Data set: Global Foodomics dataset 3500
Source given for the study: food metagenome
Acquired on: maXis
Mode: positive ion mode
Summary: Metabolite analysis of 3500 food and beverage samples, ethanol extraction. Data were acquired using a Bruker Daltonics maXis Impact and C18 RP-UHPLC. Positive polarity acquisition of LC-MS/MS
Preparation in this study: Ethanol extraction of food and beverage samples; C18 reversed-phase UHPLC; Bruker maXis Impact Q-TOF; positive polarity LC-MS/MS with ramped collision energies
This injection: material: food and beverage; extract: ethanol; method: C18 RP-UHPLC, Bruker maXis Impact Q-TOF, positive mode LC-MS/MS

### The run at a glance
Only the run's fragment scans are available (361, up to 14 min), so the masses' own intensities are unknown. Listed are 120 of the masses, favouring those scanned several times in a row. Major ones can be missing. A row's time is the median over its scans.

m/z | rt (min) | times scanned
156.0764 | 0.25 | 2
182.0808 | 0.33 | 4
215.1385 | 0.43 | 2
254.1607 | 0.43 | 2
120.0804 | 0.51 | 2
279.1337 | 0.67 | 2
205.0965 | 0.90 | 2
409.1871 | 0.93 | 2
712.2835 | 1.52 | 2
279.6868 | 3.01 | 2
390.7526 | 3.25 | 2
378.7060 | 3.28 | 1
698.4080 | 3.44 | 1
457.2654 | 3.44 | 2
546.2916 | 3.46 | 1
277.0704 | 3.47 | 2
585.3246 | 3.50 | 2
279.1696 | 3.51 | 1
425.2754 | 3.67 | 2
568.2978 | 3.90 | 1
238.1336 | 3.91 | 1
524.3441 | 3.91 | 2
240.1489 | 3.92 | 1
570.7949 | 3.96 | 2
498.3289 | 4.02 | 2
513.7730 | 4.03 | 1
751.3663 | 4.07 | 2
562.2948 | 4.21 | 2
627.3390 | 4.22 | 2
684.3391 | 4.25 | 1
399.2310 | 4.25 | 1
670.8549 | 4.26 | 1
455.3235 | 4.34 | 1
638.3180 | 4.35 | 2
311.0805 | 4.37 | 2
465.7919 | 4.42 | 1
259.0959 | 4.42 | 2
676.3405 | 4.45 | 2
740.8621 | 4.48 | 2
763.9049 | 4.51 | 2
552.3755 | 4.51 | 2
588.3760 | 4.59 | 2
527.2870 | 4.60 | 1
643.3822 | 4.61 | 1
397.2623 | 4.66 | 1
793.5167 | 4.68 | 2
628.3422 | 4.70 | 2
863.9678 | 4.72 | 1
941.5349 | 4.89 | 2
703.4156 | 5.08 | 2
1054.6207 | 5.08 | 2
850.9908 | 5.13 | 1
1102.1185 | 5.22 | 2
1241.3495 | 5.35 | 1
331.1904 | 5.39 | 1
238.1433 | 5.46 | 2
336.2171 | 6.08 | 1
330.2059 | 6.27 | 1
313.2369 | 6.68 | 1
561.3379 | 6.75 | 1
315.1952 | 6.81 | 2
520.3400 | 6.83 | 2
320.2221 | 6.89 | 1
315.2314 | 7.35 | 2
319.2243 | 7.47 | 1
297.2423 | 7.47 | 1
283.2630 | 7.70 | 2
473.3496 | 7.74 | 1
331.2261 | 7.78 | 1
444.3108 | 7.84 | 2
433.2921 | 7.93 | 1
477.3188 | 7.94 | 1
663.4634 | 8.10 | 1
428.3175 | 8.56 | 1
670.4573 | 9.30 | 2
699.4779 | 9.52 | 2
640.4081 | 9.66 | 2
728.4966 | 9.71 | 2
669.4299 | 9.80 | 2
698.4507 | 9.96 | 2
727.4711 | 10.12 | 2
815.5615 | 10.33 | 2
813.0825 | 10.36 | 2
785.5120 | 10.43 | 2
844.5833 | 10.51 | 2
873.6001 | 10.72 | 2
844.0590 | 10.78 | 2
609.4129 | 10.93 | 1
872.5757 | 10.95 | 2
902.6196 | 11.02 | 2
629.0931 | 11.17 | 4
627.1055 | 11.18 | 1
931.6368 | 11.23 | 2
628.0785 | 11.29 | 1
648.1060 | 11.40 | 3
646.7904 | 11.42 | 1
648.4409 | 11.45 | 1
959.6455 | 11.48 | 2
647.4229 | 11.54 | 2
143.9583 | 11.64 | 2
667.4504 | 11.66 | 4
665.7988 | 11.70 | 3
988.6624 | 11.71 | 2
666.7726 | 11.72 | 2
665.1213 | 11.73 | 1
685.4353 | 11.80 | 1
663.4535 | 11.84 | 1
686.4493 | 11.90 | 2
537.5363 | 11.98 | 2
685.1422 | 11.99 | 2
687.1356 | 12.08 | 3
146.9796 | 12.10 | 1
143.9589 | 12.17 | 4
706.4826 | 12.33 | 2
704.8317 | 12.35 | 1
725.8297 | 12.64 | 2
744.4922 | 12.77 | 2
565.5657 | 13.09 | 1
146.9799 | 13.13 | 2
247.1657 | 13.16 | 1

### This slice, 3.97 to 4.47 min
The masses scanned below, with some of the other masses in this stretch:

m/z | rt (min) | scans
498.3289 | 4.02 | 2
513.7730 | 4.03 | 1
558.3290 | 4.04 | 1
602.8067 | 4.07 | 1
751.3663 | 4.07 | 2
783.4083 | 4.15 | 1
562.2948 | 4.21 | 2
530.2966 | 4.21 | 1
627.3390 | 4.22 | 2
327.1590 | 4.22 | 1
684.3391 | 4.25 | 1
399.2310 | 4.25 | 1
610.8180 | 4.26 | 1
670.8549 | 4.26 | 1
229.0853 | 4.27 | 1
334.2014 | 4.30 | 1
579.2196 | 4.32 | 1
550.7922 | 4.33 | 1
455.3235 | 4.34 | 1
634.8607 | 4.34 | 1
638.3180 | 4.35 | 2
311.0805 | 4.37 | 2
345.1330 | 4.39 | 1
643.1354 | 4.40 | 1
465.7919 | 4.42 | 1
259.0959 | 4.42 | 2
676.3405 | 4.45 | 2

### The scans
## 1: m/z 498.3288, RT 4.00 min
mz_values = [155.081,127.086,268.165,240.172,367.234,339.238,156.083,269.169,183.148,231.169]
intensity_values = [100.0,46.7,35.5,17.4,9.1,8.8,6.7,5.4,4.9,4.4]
Ion C24H44N5O6+, likely [M+H]+ of C24H43N5O6; structure open. Confidence 0.97. Class: Polypeptides.
Annotated peaks: 339.238: C17H31N4O3+; 268.165: C13H22N3O3+; 231.169: C11H23N2O3+; 183.148: C10H19N2O+; 155.081: C7H11N2O2+; 127.086: C6H11N2O+

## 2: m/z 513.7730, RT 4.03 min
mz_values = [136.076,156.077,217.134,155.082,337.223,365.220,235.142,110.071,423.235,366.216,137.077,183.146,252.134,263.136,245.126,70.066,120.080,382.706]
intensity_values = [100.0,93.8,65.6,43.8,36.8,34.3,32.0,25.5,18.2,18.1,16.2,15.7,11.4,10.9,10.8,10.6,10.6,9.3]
Small ions: 136.076 C8H10NO+, 120.080 C8H10N+.

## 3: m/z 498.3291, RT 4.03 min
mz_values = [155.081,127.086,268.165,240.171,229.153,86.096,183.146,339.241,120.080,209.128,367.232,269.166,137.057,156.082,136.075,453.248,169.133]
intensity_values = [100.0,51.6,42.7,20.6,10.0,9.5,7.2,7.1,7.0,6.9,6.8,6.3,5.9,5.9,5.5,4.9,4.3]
Ion C24H44N5O6+, likely [M+H]+ of C24H43N5O6; structure open. Confidence 0.95. Class: Polypeptides.
Annotated peaks: 367.232: C18H31N4O4+; 339.241: C22H31N2O+; 268.165: C13H22N3O3+; 240.171: C12H22N3O2+; 209.128: C11H17N2O2+; 169.133: C9H17N2O+; 155.081: C7H11N2O2+; 136.075: C8H10NO+; 127.086: C6H11N2O+; 120.080: C8H10N+; 86.096: C5H12N+

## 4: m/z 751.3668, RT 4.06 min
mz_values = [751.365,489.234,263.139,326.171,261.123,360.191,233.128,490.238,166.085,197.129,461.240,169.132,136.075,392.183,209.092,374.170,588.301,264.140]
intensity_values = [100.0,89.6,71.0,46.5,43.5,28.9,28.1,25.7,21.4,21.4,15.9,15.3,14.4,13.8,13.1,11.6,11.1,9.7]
[M+H]+ of C38H50N6O10; probably CC(C)C(NC(=O)C1CCCN1C(=O)C(N)Cc1ccc(O)cc1)C(=O)NC(CCC(=O)O)C(=O)N1CCCC1C(=O)NC(Cc1ccccc1)C(=O)O or a near isomer. Confidence 0.78. Class: Carboxylic acids and derivatives.
Annotated peaks: 751.365: C38H51N6O10+ precursor; 588.301: C29H42N5O8+; 374.170: C19H24N3O5+; 360.191: C19H26N3O4+; 326.171: C15H24N3O5+; 263.139: C14H19N2O3+; 261.123: C14H17N2O3+; 233.128: C13H17N2O2+; 209.092: C10H13N2O3+; 197.129: C10H17N2O2+; 169.132: C9H17N2O+; 166.085: C9H12NO2+; 136.075: C8H10NO+

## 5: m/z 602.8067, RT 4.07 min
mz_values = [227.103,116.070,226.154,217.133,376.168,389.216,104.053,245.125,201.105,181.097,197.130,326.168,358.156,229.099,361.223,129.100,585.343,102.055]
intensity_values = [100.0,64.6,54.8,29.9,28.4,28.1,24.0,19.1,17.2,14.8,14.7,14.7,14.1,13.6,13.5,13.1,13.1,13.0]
Small ions: 116.070 C5H10NO2+, 102.055 C4H8NO2+.

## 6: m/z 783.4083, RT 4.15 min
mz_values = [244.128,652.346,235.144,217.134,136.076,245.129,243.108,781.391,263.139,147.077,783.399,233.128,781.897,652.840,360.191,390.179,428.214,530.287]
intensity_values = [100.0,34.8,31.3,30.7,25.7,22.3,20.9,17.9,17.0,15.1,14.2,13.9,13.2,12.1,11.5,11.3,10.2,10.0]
Small ions: 136.076 C8H10NO+.

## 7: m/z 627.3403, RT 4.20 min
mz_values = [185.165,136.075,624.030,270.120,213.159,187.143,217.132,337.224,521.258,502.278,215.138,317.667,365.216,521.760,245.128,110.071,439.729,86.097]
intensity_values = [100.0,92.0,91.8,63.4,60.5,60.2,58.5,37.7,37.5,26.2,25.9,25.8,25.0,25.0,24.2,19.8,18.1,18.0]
Small ions: 110.071 C5H8N3+, 86.097 C5H12N+.

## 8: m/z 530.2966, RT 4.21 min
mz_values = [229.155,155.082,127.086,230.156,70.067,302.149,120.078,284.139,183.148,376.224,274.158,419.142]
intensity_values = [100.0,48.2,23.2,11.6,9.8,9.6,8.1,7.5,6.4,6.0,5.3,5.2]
Ion C27H40N5O6+, likely [M+H]+ of C27H39N5O6; structure open. Confidence 0.99. Class: Polypeptides.
Annotated peaks: 302.149: C16H20N3O3+; 284.139: C16H18N3O2+; 274.158: C20H20N+; 229.155: C11H21N2O3+; 183.148: C10H19N2O+; 155.082: C7H11N2O2+; 127.086: C6H11N2O+
Ranked candidates for C27H39N5O6 [M+H]+: CCC(C)C(NC(=O)C1CCCN1C(=O)C(Cc1ccccc1)NC(=O)C1CCCN1C(=O)CN)C(=O)O: 0.49; CC(C)CC(NC(=O)C1CCCN1C(=O)C(Cc1ccccc1)NC(=O)C1CCCN1C(=O)CN)C(=O)O: 0.21; none of these: 0.30

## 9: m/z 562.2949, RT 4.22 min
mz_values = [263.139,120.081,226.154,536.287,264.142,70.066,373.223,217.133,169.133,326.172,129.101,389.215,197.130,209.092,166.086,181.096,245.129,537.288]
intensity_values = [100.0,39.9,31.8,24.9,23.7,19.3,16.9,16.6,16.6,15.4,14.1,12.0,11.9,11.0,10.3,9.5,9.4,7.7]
Small ions: 169.133 C9H17N2O+, 166.086 C9H12NO2+, 120.081 C8H10N+.

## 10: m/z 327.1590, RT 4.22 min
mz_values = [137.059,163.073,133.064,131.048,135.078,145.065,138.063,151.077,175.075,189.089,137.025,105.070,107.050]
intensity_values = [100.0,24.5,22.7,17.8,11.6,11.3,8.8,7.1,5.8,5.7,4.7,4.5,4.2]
Ion formula C20H23O4+; adduct and structure open. Confidence 1.00.
Annotated peaks: 189.089: C12H13O2+; 175.075: C11H11O2+; 145.065: C10H9O+; 137.059: C8H9O2+; 133.064: C9H9O+; 131.048: C9H7O+; 105.070: C8H9+

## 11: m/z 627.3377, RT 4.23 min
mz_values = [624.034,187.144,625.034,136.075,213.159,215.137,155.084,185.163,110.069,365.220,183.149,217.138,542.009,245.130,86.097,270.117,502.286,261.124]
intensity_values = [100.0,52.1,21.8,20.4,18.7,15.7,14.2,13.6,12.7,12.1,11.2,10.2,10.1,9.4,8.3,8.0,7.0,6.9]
Tentative composition C30H52NaO12+. A better scan would help confirm this. Some main peaks are unassigned, so the spectrum may be mixed.

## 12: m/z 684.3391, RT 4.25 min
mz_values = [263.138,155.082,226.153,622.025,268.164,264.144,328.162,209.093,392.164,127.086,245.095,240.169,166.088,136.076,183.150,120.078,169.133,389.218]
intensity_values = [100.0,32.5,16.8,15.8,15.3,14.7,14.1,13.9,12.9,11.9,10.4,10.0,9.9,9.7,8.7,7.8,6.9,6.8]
Small ions: 169.133 C9H17N2O+, 136.076 C8H10NO+.

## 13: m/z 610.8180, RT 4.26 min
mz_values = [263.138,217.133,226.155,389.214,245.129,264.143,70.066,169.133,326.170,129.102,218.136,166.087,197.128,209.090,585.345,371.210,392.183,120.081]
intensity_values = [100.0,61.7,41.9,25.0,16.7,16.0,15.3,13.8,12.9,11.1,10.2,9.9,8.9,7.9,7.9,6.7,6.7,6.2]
Small ions: 129.102 C6H13N2O+, 120.081 C8H10N+, 70.066 C4H8N+.

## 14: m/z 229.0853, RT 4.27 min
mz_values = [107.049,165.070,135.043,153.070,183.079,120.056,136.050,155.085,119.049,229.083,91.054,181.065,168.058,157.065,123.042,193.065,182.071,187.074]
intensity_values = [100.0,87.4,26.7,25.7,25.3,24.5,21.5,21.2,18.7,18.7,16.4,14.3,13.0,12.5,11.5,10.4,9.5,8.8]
Ion C14H13O3+, likely [M+H]+ of C14H12O3; structure open. Confidence 0.99. Class: Stilbenes.
Annotated peaks: 229.083: C14H13O3+ precursor; 193.065: C14H9O+ loss of 2 H2O; 187.074: C12H11O2+ loss of C2H2O; 183.079: C13H11O+ loss of CH2O2; 165.070: C13H9+ loss of CH2O2 + H2O; 155.085: C12H11+ loss of C2H2O3; 153.070: C12H9+ loss of C2H4O3; 135.043: C8H7O2+ loss of C6H6O; 120.056: C8H8O+•; 119.049: C8H7O+; 107.049: C7H7O+; 91.054: C7H7+
Ranked candidates for C14H12O3 [M+H]+: Resveratrol, Oc1ccc(C=Cc2cc(O)cc(O)c2)cc1: 0.29; 3-[(E)-2-(3-hydroxyphenyl)ethenyl]benzene-1,2-diol, Oc1cccc(C=Cc2cccc(O)c2O)c1: 0.08; 4-[(E)-2-(4-hydroxyphenyl)ethenyl]benzene-1,2-diol, Oc1ccc(C=Cc2ccc(O)c(O)c2)cc1: 0.07; none of these: 0.56

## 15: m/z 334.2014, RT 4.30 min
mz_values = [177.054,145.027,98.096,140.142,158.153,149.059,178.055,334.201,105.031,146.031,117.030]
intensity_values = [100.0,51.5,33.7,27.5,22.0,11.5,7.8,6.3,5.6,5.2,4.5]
Ion C19H28NO4+, likely [M+H]+ of C19H27NO4; structure open. Confidence 0.94. Class: Cinnamic acids and derivatives.
Annotated peaks: 334.201: C19H28NO4+ precursor; 177.054: C10H9O3+; 158.153: C9H20NO+; 149.059: C9H9O2+; 145.027: C9H5O2+; 140.142: C9H18N+; 98.096: C6H12N+
Ranked candidates for C19H27NO4 [M+H]+: COc1cc(C=CC(=O)OC(C)CC2CCCC(C)N2)ccc1O (in silico): 0.13; none of these: 0.87

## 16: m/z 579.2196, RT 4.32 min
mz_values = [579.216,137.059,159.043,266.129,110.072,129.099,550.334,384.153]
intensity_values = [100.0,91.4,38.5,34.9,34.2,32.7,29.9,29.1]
Ion C30H36NaO10+, likely [2M+Na]+ of C15H18O5; structure open. This ion alone may not settle the call. Confidence 0.72.
Annotated peaks: 579.216: C30H36NaO10+ precursor; 384.153: C20H25NaO6+•; 266.129: C18H18O2+•; 159.043: C10H7O2+; 137.059: C8H9O2+

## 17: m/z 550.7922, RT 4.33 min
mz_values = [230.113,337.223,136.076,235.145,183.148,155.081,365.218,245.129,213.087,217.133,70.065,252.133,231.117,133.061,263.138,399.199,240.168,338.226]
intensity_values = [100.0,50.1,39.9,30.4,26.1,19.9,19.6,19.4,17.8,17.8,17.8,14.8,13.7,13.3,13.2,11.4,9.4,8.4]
Small ions: 155.081 C7H11N2O2+, 136.076 C8H10NO+, 70.065 C4H8N+.

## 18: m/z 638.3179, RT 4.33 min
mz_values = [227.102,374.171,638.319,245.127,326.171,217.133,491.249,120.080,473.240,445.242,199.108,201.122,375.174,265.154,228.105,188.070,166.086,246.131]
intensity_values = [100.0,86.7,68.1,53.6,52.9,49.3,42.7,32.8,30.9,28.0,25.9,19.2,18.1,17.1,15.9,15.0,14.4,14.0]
Ion C33H44N5O8+, likely [M+H]+ of C33H43N5O8; structure open. Confidence 0.99.
Annotated peaks: 638.319: C33H44N5O8+ precursor; 491.249: C24H35N4O7+; 445.242: C23H33N4O5+; 374.171: C19H24N3O5+; 326.171: C15H24N3O5+; 265.154: C14H21N2O3+; 245.127: C14H17N2O2+; 227.102: C10H15N2O4+; 217.133: C13H17N2O+; 201.122: C9H17N2O3+; 199.108: C9H15N2O3+; 188.070: C11H10NO2+; 166.086: C9H12NO2+; 120.080: C8H10N+
Ranked candidates for C33H43N5O8 [M+H]+: CC(C)C(NC(=O)C(CCC(=O)O)NC(=O)C1CCCN1C(=O)C(N)Cc1ccccc1)C(=O)NC(Cc1ccccc1)C(=O)O (in silico): 0.22; none of these: 0.78

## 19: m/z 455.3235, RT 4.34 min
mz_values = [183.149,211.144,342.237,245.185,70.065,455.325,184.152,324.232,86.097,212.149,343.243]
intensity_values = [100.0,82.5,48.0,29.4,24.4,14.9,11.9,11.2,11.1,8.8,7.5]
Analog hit: diprotin A | CCC(C)C(N)C(=O)N1CCCC1C(=O)NC(C(=O)O)C(C)CC | [M+H]+ | delta +113.0841 | +C6H11NO. So [M+H]+ of C23H42N4O5. The formula is firmer than the structure.
Annotated peaks: 455.325: C23H43N4O5+ precursor; 342.237: C17H32N3O4+; 324.232: C22H30NO+; 245.185: C12H25N2O3+; 211.144: C11H19N2O2+; 183.149: C10H19N2O+; 86.097: C5H12N+; 70.065: C4H8N+

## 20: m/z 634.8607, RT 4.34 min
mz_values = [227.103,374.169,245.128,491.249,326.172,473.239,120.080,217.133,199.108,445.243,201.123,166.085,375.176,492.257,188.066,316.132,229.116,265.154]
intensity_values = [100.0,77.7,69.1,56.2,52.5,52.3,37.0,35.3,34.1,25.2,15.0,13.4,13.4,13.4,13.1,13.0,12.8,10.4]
Small ions: 120.080 C8H10N+.

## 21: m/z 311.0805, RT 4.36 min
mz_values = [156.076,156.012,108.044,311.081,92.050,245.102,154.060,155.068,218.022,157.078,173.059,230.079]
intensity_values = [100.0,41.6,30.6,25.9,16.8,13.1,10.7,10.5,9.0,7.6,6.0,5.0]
Likely Sulfadimethoxine, COc1cc(NS(=O)(=O)c2ccc(N)cc2)nc(OC)n1 (C12H14N4O4S, [M+H]+). Confidence 0.79. Class: Benzene and substituted derivatives.
Annotated peaks: 311.081: C12H15N4O4S+ precursor; 245.102: C12H13N4O2+ loss of H2O2S; 218.022: C6H8N3O4S+ (piece *S(=O)(=O)Nc1cc(OC)nc(OC)n1); 156.076: C6H10N3O2+ (piece *Nc1cc(OC)nc(OC)n1); 156.012: C6H6NO2S+ (piece *S(=O)(=O)c1ccc(N)cc1); 155.068: C6H9N3O2+•; 154.060: C6H8N3O2+ (piece *Nc1cc(OC)nc(OC)n1); 108.044: C6H6NO+; 92.050: C6H6N+ (piece *c1ccc(N)cc1)
Ranked candidates for C12H14N4O4S [M+H]+: Sulfadimethoxine, COc1cc(NS(=O)(=O)c2ccc(N)cc2)nc(OC)n1: 0.79; sulphamoprine, COc1cc(OC)nc(NS(=O)(=O)c2ccc(N)cc2)n1: 0.09; Sulfadoxine, COc1ncnc(NS(=O)(=O)c2ccc(N)cc2)c1OC: 0.05; none of these: 0.07

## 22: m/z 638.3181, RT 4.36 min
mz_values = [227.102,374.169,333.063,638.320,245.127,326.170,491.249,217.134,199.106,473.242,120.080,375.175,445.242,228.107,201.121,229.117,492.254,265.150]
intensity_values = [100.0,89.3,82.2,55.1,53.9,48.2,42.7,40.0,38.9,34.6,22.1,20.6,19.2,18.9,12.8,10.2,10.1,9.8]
Ion C33H44N5O8+, likely [M+H]+ of C33H43N5O8; structure open. Confidence 0.98.
Annotated peaks: 638.320: C33H44N5O8+ precursor; 491.249: C24H35N4O7+; 473.242: C29H33N2O4+; 445.242: C23H33N4O5+; 374.169: C19H24N3O5+; 326.170: C15H24N3O5+; 265.150: C9H21N4O5+; 245.127: C14H17N2O2+; 227.102: C10H15N2O4+; 217.134: C13H17N2O+; 120.080: C8H10N+
Ranked candidates for C33H43N5O8 [M+H]+: CC(C)C(NC(=O)C(CCC(=O)O)NC(=O)C1CCCN1C(=O)C(N)Cc1ccccc1)C(=O)NC(Cc1ccccc1)C(=O)O (in silico): 0.22; none of these: 0.78

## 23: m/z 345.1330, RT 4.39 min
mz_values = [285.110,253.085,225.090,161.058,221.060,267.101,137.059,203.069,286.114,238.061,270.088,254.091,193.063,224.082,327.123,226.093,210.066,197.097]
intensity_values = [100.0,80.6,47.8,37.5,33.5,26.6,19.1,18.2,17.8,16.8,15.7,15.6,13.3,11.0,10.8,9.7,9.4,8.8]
Ion formula C19H21O6+; adduct and structure open. Confidence 1.00.
Annotated peaks: 327.123: C19H19O5+ loss of H2O; 285.110: C17H17O4+ loss of C2H4O2; 270.088: C16H14O4+•; 267.101: C17H15O3+ loss of C2H6O3; 253.085: C16H13O3+ loss of C3H8O3; 238.061: C15H10O3+•; 225.090: C15H13O2+; 224.082: C15H12O2+•; 203.069: C12H11O3+; 197.097: C14H13O+; 193.063: C14H9O+; 161.058: C10H9O2+; 137.059: C8H9O2+

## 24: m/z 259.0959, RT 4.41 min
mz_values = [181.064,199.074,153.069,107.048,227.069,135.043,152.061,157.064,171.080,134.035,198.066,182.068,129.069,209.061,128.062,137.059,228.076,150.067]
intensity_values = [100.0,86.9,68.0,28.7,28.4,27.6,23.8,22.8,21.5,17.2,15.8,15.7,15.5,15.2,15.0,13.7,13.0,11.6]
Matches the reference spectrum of Isorhapontigenin. Formula C15H14O4, ion [M+H]+, structure COc1cc(C=Cc2cc(O)cc(O)c2)ccc1O. Alternative with the same formula: Rhapontigenin (COc1ccc(C=Cc2cc(O)cc(O)c2)cc1O). Class: Stilbenes.
Annotated peaks: 228.076: C14H12O3+•; 227.069: C14H11O3+ loss of CH4O; 199.074: C13H11O2+ loss of C2H4O2; 198.066: C13H10O2+•; 181.064: C13H9O+ loss of C2H6O3; 171.080: C12H11O+ loss of C3H4O3; 157.064: C11H9O+; 153.069: C12H9+; 152.061: C12H8+•; 150.067: C9H10O2+•; 137.059: C8H9O2+; 135.043: C8H7O2+; 134.035: C8H6O2+•; 129.069: C10H9+; 128.062: C10H8+•; 107.048: C7H7O+

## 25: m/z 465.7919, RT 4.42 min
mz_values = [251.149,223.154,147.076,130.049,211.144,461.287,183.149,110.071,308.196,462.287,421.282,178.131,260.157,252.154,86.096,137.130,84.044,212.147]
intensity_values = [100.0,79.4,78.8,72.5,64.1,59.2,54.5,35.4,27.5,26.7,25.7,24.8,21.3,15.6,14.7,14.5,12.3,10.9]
Small ions: 130.049 C5H8NO3+, 86.096 C5H12N+, 84.044 C4H6NO+.

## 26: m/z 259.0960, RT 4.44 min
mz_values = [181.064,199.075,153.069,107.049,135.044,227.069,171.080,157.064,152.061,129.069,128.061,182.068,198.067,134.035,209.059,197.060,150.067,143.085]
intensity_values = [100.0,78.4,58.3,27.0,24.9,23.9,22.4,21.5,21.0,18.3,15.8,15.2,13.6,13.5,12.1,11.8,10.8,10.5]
Isorhapontigenin, C15H14O4, [M+H]+, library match (level 2). SMILES COc1cc(C=Cc2cc(O)cc(O)c2)ccc1O The isomer Rhapontigenin (COc1ccc(C=Cc2cc(O)cc(O)c2)cc1O) fits about as well. Compound class: Phenylpropanoids and polyketides > Stilbenes.
Annotated peaks: 227.069: C14H11O3+ loss of CH4O; 209.059: C14H9O2+; 199.075: C13H11O2+ loss of C2H4O2; 198.067: C13H10O2+•; 197.060: C13H9O2+ loss of C2H6O2; 181.064: C13H9O+ loss of C2H6O3; 171.080: C12H11O+ loss of C3H4O3; 157.064: C11H9O+; 153.069: C12H9+; 152.061: C12H8+•; 150.067: C9H10O2+•; 135.044: C8H7O2+; 134.035: C8H6O2+•; 129.069: C10H9+; 128.061: C10H8+•; 107.049: C7H7O+

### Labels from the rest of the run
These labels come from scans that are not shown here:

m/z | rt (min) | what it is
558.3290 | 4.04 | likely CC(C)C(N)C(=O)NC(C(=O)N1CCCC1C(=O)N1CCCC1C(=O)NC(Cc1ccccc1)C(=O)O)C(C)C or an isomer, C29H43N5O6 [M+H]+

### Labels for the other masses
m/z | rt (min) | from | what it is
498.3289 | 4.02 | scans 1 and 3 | probably C24H43N5O6 [M+H]+
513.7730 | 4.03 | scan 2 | unknown
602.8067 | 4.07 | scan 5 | unknown
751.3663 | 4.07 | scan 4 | likely CC(C)C(NC(=O)C1CCCN1C(=O)C(N)Cc1ccc(O)cc1)C(=O)NC(CCC(=O)O)C(=O)N1CCCC1C(=O)NC(Cc1ccccc1)C(=O)O or an isomer, C38H50N6O10 [M+H]+
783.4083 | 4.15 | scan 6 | unknown
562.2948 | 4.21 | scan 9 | unknown
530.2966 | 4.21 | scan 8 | probably C27H39N5O6 [M+H]+
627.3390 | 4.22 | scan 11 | tentatively C30H52NaO12+ (the spectrum may be mixed)
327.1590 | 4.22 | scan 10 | C20H23O4+
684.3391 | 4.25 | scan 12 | unknown
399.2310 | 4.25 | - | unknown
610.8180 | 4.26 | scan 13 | unknown
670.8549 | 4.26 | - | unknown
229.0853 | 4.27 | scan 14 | probably C14H12O3 [M+H]+
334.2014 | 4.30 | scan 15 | probably C19H27NO4 [M+H]+
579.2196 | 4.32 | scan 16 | probably C15H18O5 [2M+Na]+
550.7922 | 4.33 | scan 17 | unknown
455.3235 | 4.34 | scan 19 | probably C23H42N4O5 [M+H]+
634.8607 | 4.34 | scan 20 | unknown
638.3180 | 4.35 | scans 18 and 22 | probably C33H43N5O8 [M+H]+
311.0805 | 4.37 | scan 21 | likely Sulfadimethoxine, C12H14N4O4S [M+H]+, often an added standard
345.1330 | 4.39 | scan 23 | C19H21O6+
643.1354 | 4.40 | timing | probably [2M+Na]+ of the molecule that gives 311.0805 (likely Sulfadimethoxine), often an added standard
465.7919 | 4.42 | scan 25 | unknown
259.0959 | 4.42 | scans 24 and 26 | putatively Isorhapontigenin or an isomer, C15H14O4 [M+H]+
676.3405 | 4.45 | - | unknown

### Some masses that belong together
- At 4.37 min, 2 masses probably come from one molecule, likely Sulfadimethoxine (C12H14N4O4S), often an added standard: 311.0805 [M+H]+ and 643.1354 [2M+Na]+.